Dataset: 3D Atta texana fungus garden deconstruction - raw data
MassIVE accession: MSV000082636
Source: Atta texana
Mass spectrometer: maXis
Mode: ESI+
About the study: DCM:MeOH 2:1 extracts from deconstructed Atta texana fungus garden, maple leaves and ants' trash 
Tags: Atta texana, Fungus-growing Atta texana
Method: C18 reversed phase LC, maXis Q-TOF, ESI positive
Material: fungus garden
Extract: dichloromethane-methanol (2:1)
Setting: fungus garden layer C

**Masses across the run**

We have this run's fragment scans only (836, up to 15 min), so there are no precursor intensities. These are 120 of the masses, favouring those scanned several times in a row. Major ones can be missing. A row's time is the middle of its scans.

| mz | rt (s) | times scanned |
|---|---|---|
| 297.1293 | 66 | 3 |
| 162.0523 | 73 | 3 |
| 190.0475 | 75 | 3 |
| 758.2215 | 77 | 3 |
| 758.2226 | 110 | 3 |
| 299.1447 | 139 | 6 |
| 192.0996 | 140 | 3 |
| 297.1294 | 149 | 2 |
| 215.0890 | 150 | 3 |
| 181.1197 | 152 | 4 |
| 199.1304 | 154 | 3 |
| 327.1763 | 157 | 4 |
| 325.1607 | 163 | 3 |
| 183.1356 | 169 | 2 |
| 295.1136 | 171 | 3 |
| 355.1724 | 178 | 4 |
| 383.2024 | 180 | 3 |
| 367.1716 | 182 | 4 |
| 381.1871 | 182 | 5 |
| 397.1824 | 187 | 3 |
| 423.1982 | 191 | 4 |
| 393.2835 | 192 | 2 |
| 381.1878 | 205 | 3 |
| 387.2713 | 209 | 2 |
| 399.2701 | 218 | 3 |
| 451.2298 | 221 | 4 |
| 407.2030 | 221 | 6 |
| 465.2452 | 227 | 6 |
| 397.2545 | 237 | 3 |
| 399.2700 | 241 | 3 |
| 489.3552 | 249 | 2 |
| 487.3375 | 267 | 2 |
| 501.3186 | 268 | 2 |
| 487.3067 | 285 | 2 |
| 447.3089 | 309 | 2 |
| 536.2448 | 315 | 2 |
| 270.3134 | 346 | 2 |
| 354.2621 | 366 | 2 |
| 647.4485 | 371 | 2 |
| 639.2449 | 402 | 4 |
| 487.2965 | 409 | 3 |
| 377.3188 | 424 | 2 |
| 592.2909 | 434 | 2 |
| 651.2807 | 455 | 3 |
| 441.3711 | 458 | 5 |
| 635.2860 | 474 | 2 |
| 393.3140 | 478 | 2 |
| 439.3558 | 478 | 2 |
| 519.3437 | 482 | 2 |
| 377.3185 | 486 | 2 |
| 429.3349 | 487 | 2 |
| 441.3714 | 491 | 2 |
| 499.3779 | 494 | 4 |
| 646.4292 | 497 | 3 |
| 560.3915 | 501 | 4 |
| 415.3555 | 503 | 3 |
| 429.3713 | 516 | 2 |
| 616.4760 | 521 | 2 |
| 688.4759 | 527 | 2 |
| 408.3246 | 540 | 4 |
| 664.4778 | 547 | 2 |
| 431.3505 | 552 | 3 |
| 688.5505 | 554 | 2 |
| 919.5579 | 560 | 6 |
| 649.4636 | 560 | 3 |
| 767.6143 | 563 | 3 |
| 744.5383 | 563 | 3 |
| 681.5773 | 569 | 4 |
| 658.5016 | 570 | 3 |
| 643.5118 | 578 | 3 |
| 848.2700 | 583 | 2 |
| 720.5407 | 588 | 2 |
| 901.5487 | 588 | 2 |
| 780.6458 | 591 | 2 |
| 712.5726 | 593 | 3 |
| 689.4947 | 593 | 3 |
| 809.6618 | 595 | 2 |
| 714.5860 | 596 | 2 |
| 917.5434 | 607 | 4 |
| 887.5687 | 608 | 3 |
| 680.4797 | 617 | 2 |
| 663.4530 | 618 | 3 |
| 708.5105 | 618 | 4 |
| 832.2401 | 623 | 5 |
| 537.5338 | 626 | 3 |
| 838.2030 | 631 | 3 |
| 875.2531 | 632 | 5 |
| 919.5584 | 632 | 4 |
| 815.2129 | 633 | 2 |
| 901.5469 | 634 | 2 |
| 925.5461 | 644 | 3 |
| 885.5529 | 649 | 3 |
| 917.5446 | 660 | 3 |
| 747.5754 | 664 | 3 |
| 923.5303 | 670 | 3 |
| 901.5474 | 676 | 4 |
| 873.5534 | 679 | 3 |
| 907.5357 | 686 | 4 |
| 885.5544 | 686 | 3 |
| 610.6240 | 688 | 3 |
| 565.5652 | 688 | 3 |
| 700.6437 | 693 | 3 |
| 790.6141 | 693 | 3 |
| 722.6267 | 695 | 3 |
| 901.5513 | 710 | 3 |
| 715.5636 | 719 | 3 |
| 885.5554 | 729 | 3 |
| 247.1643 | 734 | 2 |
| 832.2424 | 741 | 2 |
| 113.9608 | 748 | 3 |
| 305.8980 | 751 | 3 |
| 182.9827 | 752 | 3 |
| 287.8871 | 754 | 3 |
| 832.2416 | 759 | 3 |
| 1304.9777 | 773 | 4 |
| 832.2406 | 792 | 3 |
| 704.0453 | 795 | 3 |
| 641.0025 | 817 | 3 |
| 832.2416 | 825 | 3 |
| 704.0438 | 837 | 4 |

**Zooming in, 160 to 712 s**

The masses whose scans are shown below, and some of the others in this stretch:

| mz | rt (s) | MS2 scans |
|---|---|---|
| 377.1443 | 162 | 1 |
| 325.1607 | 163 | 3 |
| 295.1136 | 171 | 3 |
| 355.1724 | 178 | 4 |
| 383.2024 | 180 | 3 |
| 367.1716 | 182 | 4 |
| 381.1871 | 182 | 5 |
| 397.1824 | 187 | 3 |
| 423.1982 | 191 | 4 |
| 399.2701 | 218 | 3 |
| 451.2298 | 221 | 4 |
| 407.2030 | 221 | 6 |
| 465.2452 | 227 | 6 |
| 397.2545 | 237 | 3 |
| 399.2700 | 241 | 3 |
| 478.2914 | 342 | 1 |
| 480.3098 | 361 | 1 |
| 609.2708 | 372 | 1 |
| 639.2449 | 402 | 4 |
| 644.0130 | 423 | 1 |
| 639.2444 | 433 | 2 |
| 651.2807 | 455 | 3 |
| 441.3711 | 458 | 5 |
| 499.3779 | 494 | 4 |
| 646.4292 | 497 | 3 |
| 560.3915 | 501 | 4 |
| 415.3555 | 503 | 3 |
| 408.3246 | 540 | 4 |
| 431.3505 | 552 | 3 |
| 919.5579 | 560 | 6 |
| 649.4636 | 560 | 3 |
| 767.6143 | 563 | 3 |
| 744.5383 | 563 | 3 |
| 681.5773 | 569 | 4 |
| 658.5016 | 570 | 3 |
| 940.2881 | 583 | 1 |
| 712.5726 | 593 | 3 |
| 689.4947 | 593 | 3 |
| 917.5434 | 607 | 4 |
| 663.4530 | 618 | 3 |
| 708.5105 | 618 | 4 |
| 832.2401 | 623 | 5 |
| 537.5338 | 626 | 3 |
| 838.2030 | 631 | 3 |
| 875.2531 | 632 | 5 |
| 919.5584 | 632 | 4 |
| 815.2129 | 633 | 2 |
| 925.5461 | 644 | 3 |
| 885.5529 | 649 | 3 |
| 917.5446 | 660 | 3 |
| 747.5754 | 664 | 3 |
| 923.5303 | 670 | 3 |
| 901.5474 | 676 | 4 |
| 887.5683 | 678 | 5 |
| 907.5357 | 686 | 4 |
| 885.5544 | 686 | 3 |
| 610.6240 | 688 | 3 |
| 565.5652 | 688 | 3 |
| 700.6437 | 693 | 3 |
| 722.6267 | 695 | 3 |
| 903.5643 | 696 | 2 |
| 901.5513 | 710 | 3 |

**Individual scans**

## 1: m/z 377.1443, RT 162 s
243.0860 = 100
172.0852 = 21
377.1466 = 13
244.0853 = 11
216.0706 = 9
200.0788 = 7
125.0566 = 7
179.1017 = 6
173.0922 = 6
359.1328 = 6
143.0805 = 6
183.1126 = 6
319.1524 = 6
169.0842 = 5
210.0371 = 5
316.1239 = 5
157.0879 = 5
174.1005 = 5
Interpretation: [M+H]+ of C17H20N4O6: Riboflavin, Cc1cc2nc3c(=O)[nH]c(=O)nc-3n(CC(O)C(O)C(O)CO)c2cc1C, or an isomer much like it. Confidence 0.93. Class: Pteridines and derivatives.
Possible structures for C17H20N4O6 [M+H]+ (probability): Riboflavin, Cc1cc2nc3c(=O)[nH]c(=O)nc-3n(CC(O)C(O)C(O)CO)c2cc1C (46%); Cc1cccc2c1nc1c(=O)n(C)c(=O)nc-1n2CC(O)C(O)C(O)CO (10%); Cc1cc2nc3[nH]c(=O)n(CC(O)C(O)C(O)CO)c(=O)c3nc2cc1C (8%); Cc1cc2nc(-c3nnco3)c(=O)n(CC(O)C(O)C(O)CO)c2cc1C (8%); something else (28%)
Fragment ions: 143.0805 C6H11N2O2+; 173.0922 C7H13N2O3+; 179.1017 C6H15N2O4+; 183.1126 C9H15N2O2+; 243.0860 C11H15O6+; 244.0853 C13H12N2O3+•; 359.1328 C17H19N4O5+ loss of H2O; 377.1466 C17H21N4O6+ precursor

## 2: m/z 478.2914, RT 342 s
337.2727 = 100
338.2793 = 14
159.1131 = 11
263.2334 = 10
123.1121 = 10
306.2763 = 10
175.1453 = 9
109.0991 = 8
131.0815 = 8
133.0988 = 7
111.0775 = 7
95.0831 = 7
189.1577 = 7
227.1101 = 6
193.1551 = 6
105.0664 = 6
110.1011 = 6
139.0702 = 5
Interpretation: Level 3: LPE 18:2 | C23H44NO7P | [M+H]+.
Fragment ions: 337.2727 C21H37O3+

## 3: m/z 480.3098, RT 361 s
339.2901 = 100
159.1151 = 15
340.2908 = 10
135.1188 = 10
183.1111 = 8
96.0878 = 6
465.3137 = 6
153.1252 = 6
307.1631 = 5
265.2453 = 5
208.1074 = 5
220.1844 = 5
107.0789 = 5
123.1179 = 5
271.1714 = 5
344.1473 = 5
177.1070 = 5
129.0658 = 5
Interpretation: LPE 18:1, C23H46NO7P, [M+H]+; lysophosphatidylethanolamine by its class-specific fragments.
Fragment ions: 339.2901 C21H39O3+

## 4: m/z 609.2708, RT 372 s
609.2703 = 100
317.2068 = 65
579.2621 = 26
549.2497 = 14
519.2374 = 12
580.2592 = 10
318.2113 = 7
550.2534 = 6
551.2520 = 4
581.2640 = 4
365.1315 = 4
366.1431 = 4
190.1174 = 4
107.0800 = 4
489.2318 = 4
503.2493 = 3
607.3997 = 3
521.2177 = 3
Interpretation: Ion C33H34FN8O3+; neutral C33H33FN8O3, RDBE 21; structure open.
Fragment ions: 317.2068 C16H25N6O+; 503.2493 C26H31N8O3+; 549.2497 C31H30FN8O+ loss of C2H4O2; 579.2621 C32H32FN8O2+ loss of CH2O; 609.2703 C33H34FN8O3+ precursor

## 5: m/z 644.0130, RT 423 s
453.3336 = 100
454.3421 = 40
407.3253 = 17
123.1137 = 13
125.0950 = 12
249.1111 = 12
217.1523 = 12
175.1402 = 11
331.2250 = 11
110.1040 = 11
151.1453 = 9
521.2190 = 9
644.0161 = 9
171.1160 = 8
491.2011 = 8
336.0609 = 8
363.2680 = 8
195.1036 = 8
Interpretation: Fragments with one fitting formula: 171.1160 C13H15+.

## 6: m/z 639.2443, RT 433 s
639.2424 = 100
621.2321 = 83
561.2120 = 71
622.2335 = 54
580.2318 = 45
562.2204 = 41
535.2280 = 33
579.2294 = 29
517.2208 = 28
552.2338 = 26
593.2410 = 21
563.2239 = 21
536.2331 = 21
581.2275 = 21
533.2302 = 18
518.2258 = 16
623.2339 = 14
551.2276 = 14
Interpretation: C35H35N4O8+; most likely C35H34N4O8 as [M+H]+. No structure assigned. Confidence 0.93.
Fragment ions: 518.2258 C29H32N3O6+; 551.2276 C32H31N4O5+ loss of C3H4O3; 561.2120 C33H29N4O5+ loss of C2H6O3; 581.2275 C34H33N2O7+ loss of CH2N2O; 593.2410 C34H33N4O6+ loss of CH2O2; 621.2321 C35H33N4O7+ loss of H2O; 639.2424 C35H35N4O8+ precursor

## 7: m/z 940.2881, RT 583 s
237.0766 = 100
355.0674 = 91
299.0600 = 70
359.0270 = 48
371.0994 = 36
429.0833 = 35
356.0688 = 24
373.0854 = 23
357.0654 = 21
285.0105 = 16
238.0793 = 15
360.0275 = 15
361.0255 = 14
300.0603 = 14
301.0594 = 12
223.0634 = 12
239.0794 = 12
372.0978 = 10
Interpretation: Reads as siloxane background ion. Confidence 0.95.

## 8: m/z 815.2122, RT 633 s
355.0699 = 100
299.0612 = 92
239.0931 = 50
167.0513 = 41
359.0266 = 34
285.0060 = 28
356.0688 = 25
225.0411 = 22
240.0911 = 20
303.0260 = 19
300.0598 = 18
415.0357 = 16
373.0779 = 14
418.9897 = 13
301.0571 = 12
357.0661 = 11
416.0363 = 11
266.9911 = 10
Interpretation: Reads as siloxane background ion. Confidence 0.95.

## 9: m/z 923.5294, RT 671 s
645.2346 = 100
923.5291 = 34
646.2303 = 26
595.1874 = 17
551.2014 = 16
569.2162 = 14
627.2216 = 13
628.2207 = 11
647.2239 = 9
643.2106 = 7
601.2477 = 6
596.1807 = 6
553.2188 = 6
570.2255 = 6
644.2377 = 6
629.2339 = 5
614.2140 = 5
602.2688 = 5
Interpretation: Best ion formula, uncertain: C55H72N4NaO7+. This scan alone may not settle the call.

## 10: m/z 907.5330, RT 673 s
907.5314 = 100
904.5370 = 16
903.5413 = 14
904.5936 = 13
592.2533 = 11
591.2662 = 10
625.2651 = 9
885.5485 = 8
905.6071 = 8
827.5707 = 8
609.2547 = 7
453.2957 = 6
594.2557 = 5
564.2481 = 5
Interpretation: Best ion formula, uncertain: C55H72N4NaO6+. Another ion of the same compound would help confirm this.

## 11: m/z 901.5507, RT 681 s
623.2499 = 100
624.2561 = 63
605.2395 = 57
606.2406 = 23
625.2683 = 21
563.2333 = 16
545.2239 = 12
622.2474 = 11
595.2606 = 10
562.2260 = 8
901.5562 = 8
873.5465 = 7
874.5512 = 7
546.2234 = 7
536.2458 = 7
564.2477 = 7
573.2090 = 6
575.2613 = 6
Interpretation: [M+H]+ of C55H72N4O7; a weak lead is C=CC1=C(C)C2=NC1=CC1=NC(=C(CC)C1=CO)C=c1[nH]c3c(c1C)C(=O)C(O)(C(=O)OC)C=3C1=NC(=C2)C(C)C1CCC(=O)OCC=C(C)CCCC(C)CCCC(C)CCCC(C)C or something close to it. Confidence 0.56.
Fragment ions: 546.2234 C30H32N3O7+; 564.2477 C34H34N3O5+; 605.2395 C35H33N4O6+; 623.2499 C35H35N4O7+; 624.2561 C35H36N4O7+•; 625.2683 C35H37N4O7+; 901.5562 C55H73N4O7+ precursor

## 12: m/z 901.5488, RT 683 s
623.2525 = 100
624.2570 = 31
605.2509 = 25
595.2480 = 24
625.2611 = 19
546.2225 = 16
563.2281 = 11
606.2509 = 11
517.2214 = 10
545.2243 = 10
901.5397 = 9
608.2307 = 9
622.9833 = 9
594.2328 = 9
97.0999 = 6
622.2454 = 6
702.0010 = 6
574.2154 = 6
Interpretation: Best ion formula, uncertain: C55H73N4O7+. Confidence 0.51.
Fragment ions: 546.2225 C30H32N3O7+; 563.2281 C33H31N4O5+; 605.2509 C38H37O7+; 606.2509 C37H36NO7+; 623.2525 C35H35N4O7+; 901.5397 C55H73N4O7+ precursor

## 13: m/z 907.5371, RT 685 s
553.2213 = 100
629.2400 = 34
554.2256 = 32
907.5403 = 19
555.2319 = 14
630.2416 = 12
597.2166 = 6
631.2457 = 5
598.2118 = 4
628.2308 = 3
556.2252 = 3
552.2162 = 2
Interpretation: Best ion formula, uncertain: C55H72N4NaO6+. Confidence 0.51.
Possible structures for C55H72N4O6 [M+Na]+ (probability): Pheophytin-b, C=Cc1c(C)c2cc3nc(c4c5[nH]c(cc6nc(cc1[nH]2)C(C=O)=C6CC)c(C)c5C(=O)C4C(=O)OC)C(CCC(=O)OCC=C(C)CCCC(C)CCCC(C)CCCC(C)C)C3C (13%); something else (87%)

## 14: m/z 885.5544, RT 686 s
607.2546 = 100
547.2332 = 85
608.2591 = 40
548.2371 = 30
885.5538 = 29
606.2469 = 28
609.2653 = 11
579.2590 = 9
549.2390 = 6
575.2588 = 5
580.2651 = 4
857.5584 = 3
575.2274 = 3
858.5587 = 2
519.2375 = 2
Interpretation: C55H73N4O6+; most likely C55H72N4O6 as [M+H]+. No structure assigned. Confidence 0.90. Class: Tetrapyrroles and derivatives.
Fragment ions: 547.2332 C33H31N4O4+; 579.2590 C34H35N4O5+; 606.2469 C35H34N4O6+•; 607.2546 C35H35N4O6+; 885.5538 C55H73N4O6+ precursor

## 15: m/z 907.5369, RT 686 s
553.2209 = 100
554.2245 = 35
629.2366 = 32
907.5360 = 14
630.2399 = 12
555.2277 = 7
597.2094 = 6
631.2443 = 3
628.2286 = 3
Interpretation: Elutes with scan 14, and the two masses fit one molecule, C55H72N4O6, as [M+H]+ there and [M+Na]+ here. The ion is then C55H72N4NaO6+.
Possible structures for C55H72N4O6 [M+Na]+ (probability): Pheophytin-b, C=Cc1c(C)c2cc3nc(c4c5[nH]c(cc6nc(cc1[nH]2)C(C=O)=C6CC)c(C)c5C(=O)C4C(=O)OC)C(CCC(=O)OCC=C(C)CCCC(C)CCCC(C)CCCC(C)C)C3C (13%); something else (87%)
Fragment ions: 597.2094 C34H30N4NaO5+; 907.5360 C55H72N4NaO6+ precursor

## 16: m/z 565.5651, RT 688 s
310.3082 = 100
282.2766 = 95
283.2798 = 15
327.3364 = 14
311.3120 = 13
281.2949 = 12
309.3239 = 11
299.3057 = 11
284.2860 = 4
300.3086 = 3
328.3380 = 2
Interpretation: Composition C36H73N2O2+; not identified further. This scan alone may not settle the call.

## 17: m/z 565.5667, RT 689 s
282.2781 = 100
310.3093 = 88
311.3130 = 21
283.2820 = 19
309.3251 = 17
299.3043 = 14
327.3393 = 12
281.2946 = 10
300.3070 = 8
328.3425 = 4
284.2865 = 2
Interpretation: Likely N-[2-(hexadecanoylamino)ethyl]octadecanamide, CCCCCCCCCCCCCCCCCC(=O)NCCNC(=O)CCCCCCCCCCCCCCC or a close isomer (C36H72N2O2, [M+H]+). Confidence 0.73. Class: Fatty Acyls.
Fragment ions: 281.2946 C18H37N2+; 282.2781 C18H36NO+; 299.3043 C18H39N2O+; 309.3251 C20H41N2+; 310.3093 C20H40NO+

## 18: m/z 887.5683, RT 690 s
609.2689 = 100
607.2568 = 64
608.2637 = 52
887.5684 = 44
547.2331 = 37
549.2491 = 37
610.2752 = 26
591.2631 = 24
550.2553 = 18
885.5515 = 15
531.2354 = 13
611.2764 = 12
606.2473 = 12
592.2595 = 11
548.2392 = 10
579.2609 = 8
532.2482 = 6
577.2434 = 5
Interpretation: C55H75N4O6+; most likely C55H74N4O6 as [M+H]+. No structure assigned. Confidence 0.86. Class: Tetrapyrroles and derivatives. This scan alone may not settle the call.
Possible structures for C55H74N4O6 [M+H]+ (probability): Bacteriochlorophyll B, CC=C1c2cc3[nH]c4c(c3C)C(=O)C(C(=O)OC)c4c3nc(cc4[nH]c(cc(n2)C1C)c(C(C)=O)c4C)C(C)C3CCC(=O)OCC=C(C)CCCC(C)CCCC(C)CCCC(C)C (15%); C=Cc1c2[nH]c(c1C)C=C1NC(=C3c4[nH]c(c(C)c4C(=O)C3C(=O)OC)C=c3[nH]c(c(C=O)c3CC)=C2)C(CCC(=O)OCC=C(C)CCCC(C)CCCC(C)CCCC(C)C)C1C (5%); C=CC1=C(C)C2=NC1=CC1=NC(=CC3=C(C)C4=C(O)C(C(=O)OC)C(=C5NC(=C2)C(C)C5CCC(=O)OCC=C(C)CCCC(C)CCCC(C)CCCC(C)C)C4=N3)C(CC)=C1OC (3%); something else (77%)
Fragment ions: 531.2354 C30H33N3O6+•; 532.2482 C35H34NO4+; 547.2331 C33H31N4O4+; 549.2491 C33H33N4O4+; 577.2434 C34H33N4O5+; 579.2609 C34H35N4O5+; 591.2631 C37H37NO6+•; 606.2473 C35H34N4O6+•; 607.2568 C35H35N4O6+; 608.2637 C35H36N4O6+•; 609.2689 C35H37N4O6+; 887.5684 C55H75N4O6+ precursor

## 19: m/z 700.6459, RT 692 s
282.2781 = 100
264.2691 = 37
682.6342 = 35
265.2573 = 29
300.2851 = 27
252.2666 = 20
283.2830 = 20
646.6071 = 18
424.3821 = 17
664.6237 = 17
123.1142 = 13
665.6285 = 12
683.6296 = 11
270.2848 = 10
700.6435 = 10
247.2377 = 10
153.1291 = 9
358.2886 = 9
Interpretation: C42H86NO6+; most likely C42H85NO6 as [M+H]+. No structure assigned. Confidence 0.81. Class: Sphingolipids.
Fragment ions: 264.2691 C18H34N+; 282.2781 C18H36NO+; 664.6237 C42H82NO4+ loss of 2 H2O; 682.6342 C42H84NO5+ loss of H2O; 700.6435 C42H86NO6+ precursor

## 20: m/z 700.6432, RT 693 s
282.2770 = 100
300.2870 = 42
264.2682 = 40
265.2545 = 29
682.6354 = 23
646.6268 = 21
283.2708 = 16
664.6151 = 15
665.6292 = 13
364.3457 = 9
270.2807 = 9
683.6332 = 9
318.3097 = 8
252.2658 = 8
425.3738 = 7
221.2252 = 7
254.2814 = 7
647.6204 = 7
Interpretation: C42H86NO6+; most likely C42H85NO6 as [M+H]+. No structure assigned.

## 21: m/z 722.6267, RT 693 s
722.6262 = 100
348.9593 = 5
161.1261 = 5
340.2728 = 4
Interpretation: Elutes with scan 19, and the two masses fit one molecule, C42H85NO6, as [M+H]+ there and [M+Na]+ here. So this ion is probably C42H85NNaO6+.

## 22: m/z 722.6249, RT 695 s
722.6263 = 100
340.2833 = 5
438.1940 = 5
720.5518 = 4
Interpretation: Comes out with scan 19, and the two masses fit one molecule, C42H85NO6, as [M+H]+ there and [M+Na]+ here. The ion is then C42H85NNaO6+.

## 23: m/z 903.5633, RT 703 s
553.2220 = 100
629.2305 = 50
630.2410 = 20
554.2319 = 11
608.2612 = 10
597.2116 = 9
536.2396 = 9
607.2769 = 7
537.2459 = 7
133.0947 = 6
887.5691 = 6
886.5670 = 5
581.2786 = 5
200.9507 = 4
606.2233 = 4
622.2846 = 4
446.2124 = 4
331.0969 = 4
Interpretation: Best ion formula, uncertain: C55H75N4O7+. Confidence 0.72. Class: Tetrapyrroles and derivatives. This scan alone may not settle the call.
Fragment ions: 536.2396 C29H34N3O7+; 553.2220 C34H33O7+; 554.2319 C34H34O7+•; 606.2233 C35H32N3O7+; 607.2769 C37H39N2O6+; 608.2612 C37H38NO7+

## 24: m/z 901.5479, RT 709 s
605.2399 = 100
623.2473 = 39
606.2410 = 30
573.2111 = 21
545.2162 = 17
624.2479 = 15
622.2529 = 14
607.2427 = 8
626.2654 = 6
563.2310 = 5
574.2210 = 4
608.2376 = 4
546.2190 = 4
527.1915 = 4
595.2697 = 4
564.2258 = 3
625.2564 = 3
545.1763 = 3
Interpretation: [M+H]+ of C55H72N4O7; a weak lead is C=Cc1c(C)c2cc3nc(c4c5[nH]c(cc6nc(cc1[nH]2)C(C=O)=C6CC)c(C)c5C(=O)C4(O)C(=O)OC)C(CCC(=O)OCC=C(C)CCCC(C)CCCC(C)CCCC(C)C)C3C or something close to it. Confidence 0.51. Class: Tetrapyrroles and derivatives.
Fragment ions: 545.2162 C33H29N4O4+; 563.2310 C33H31N4O5+; 573.2111 C34H29N4O5+; 574.2210 C36H32NO6+; 605.2399 C35H33N4O6+; 608.2376 C35H34N3O7+; 622.2529 C36H36N3O7+; 623.2473 C35H35N4O7+

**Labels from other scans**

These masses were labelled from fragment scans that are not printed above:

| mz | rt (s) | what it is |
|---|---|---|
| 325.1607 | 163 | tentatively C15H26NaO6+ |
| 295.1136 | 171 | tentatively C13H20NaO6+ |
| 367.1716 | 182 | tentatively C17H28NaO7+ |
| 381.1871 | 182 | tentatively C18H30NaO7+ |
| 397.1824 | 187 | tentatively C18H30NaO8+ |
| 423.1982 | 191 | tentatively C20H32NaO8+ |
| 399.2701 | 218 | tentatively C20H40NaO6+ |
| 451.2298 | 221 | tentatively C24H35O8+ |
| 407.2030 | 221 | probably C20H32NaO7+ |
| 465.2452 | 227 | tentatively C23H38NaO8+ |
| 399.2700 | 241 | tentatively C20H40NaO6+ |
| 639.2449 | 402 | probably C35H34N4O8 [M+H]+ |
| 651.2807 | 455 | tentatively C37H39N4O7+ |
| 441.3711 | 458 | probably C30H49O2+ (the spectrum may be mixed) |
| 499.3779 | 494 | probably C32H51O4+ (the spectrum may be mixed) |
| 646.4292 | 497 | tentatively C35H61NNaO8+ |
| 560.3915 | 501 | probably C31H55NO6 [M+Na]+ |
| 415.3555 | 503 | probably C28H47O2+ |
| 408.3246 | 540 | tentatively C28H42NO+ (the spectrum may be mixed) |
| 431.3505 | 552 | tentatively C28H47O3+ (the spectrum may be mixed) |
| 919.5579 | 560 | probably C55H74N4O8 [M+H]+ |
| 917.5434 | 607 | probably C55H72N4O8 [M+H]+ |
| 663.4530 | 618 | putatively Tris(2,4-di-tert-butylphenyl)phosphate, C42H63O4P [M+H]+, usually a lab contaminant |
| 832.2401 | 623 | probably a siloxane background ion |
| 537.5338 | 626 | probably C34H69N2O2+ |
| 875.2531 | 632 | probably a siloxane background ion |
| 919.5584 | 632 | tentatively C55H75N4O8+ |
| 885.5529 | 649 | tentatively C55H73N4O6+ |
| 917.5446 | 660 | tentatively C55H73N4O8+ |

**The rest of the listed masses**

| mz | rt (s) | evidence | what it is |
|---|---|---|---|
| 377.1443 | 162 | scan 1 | Riboflavin or an isomer, C17H20N4O6 [M+H]+ |
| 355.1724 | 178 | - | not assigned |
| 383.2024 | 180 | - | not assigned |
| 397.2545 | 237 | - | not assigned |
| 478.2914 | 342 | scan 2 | LPE 18:2, C23H44NO7P [M+H]+ |
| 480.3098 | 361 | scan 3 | LPE 18:1, C23H46NO7P [M+H]+ |
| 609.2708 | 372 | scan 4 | C33H34FN8O3+ |
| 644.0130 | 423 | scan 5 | not assigned |
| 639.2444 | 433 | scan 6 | probably C35H34N4O8 [M+H]+ |
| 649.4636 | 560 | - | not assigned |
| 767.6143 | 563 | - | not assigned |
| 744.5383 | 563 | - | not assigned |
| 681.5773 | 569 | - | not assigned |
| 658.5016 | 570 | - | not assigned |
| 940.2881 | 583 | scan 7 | probably a siloxane background ion |
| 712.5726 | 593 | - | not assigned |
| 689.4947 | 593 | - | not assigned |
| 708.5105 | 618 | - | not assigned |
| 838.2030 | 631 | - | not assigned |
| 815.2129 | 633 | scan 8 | probably a siloxane background ion |
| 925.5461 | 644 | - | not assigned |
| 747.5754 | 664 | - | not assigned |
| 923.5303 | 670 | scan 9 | tentatively C55H72N4NaO7+ |
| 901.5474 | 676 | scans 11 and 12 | tentatively C=CC1=C(C)C2=NC1=CC1=NC(=C(CC)C1=CO)C=c1[nH]c3c(c1C)C(=O)C(O)(C(=O)OC)C=3C1=NC(=C2)C(C)C1CCC(=O)OCC=C(C)CCCC(C)CCCC(C)CCCC(C)C or an isomer, C55H72N4O7 [M+H]+ |
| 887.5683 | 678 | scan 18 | probably C55H74N4O6 [M+H]+ |
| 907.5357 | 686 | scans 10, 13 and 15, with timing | probably [M+Na]+ of the molecule that gives 885.5544 (C55H72N4O6) |
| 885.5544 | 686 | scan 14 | probably C55H72N4O6 [M+H]+ |
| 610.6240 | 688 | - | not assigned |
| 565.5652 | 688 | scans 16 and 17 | likely N-[2-(hexadecanoylamino)ethyl]octadecanamide or an isomer, C36H72N2O2 [M+H]+, usually a lab contaminant |
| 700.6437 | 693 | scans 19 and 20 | probably C42H85NO6 [M+H]+ |
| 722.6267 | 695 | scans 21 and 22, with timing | probably [M+Na]+ of the molecule that gives 700.6437 (C42H85NO6) |
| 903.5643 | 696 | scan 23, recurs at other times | tentatively C55H75N4O7+ (perhaps background, or a peak's tail) |
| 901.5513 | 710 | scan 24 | tentatively C=Cc1c(C)c2cc3nc(c4c5[nH]c(cc6nc(cc1[nH]2)C(C=O)=C6CC)c(C)c5C(=O)C4(O)C(=O)OC)C(CCC(=O)OCC=C(C)CCCC(C)CCCC(C)CCCC(C)C)C3C or an isomer, C55H72N4O7 [M+H]+ |

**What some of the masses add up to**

- At 686 s, 2 masses probably come from one molecule, C55H72N4O6: 885.5544 [M+H]+ and 907.5357 [M+Na]+.
- At 693 s, 2 masses probably come from one molecule, C42H85NO6: 700.6437 [M+H]+ and 722.6267 [M+Na]+.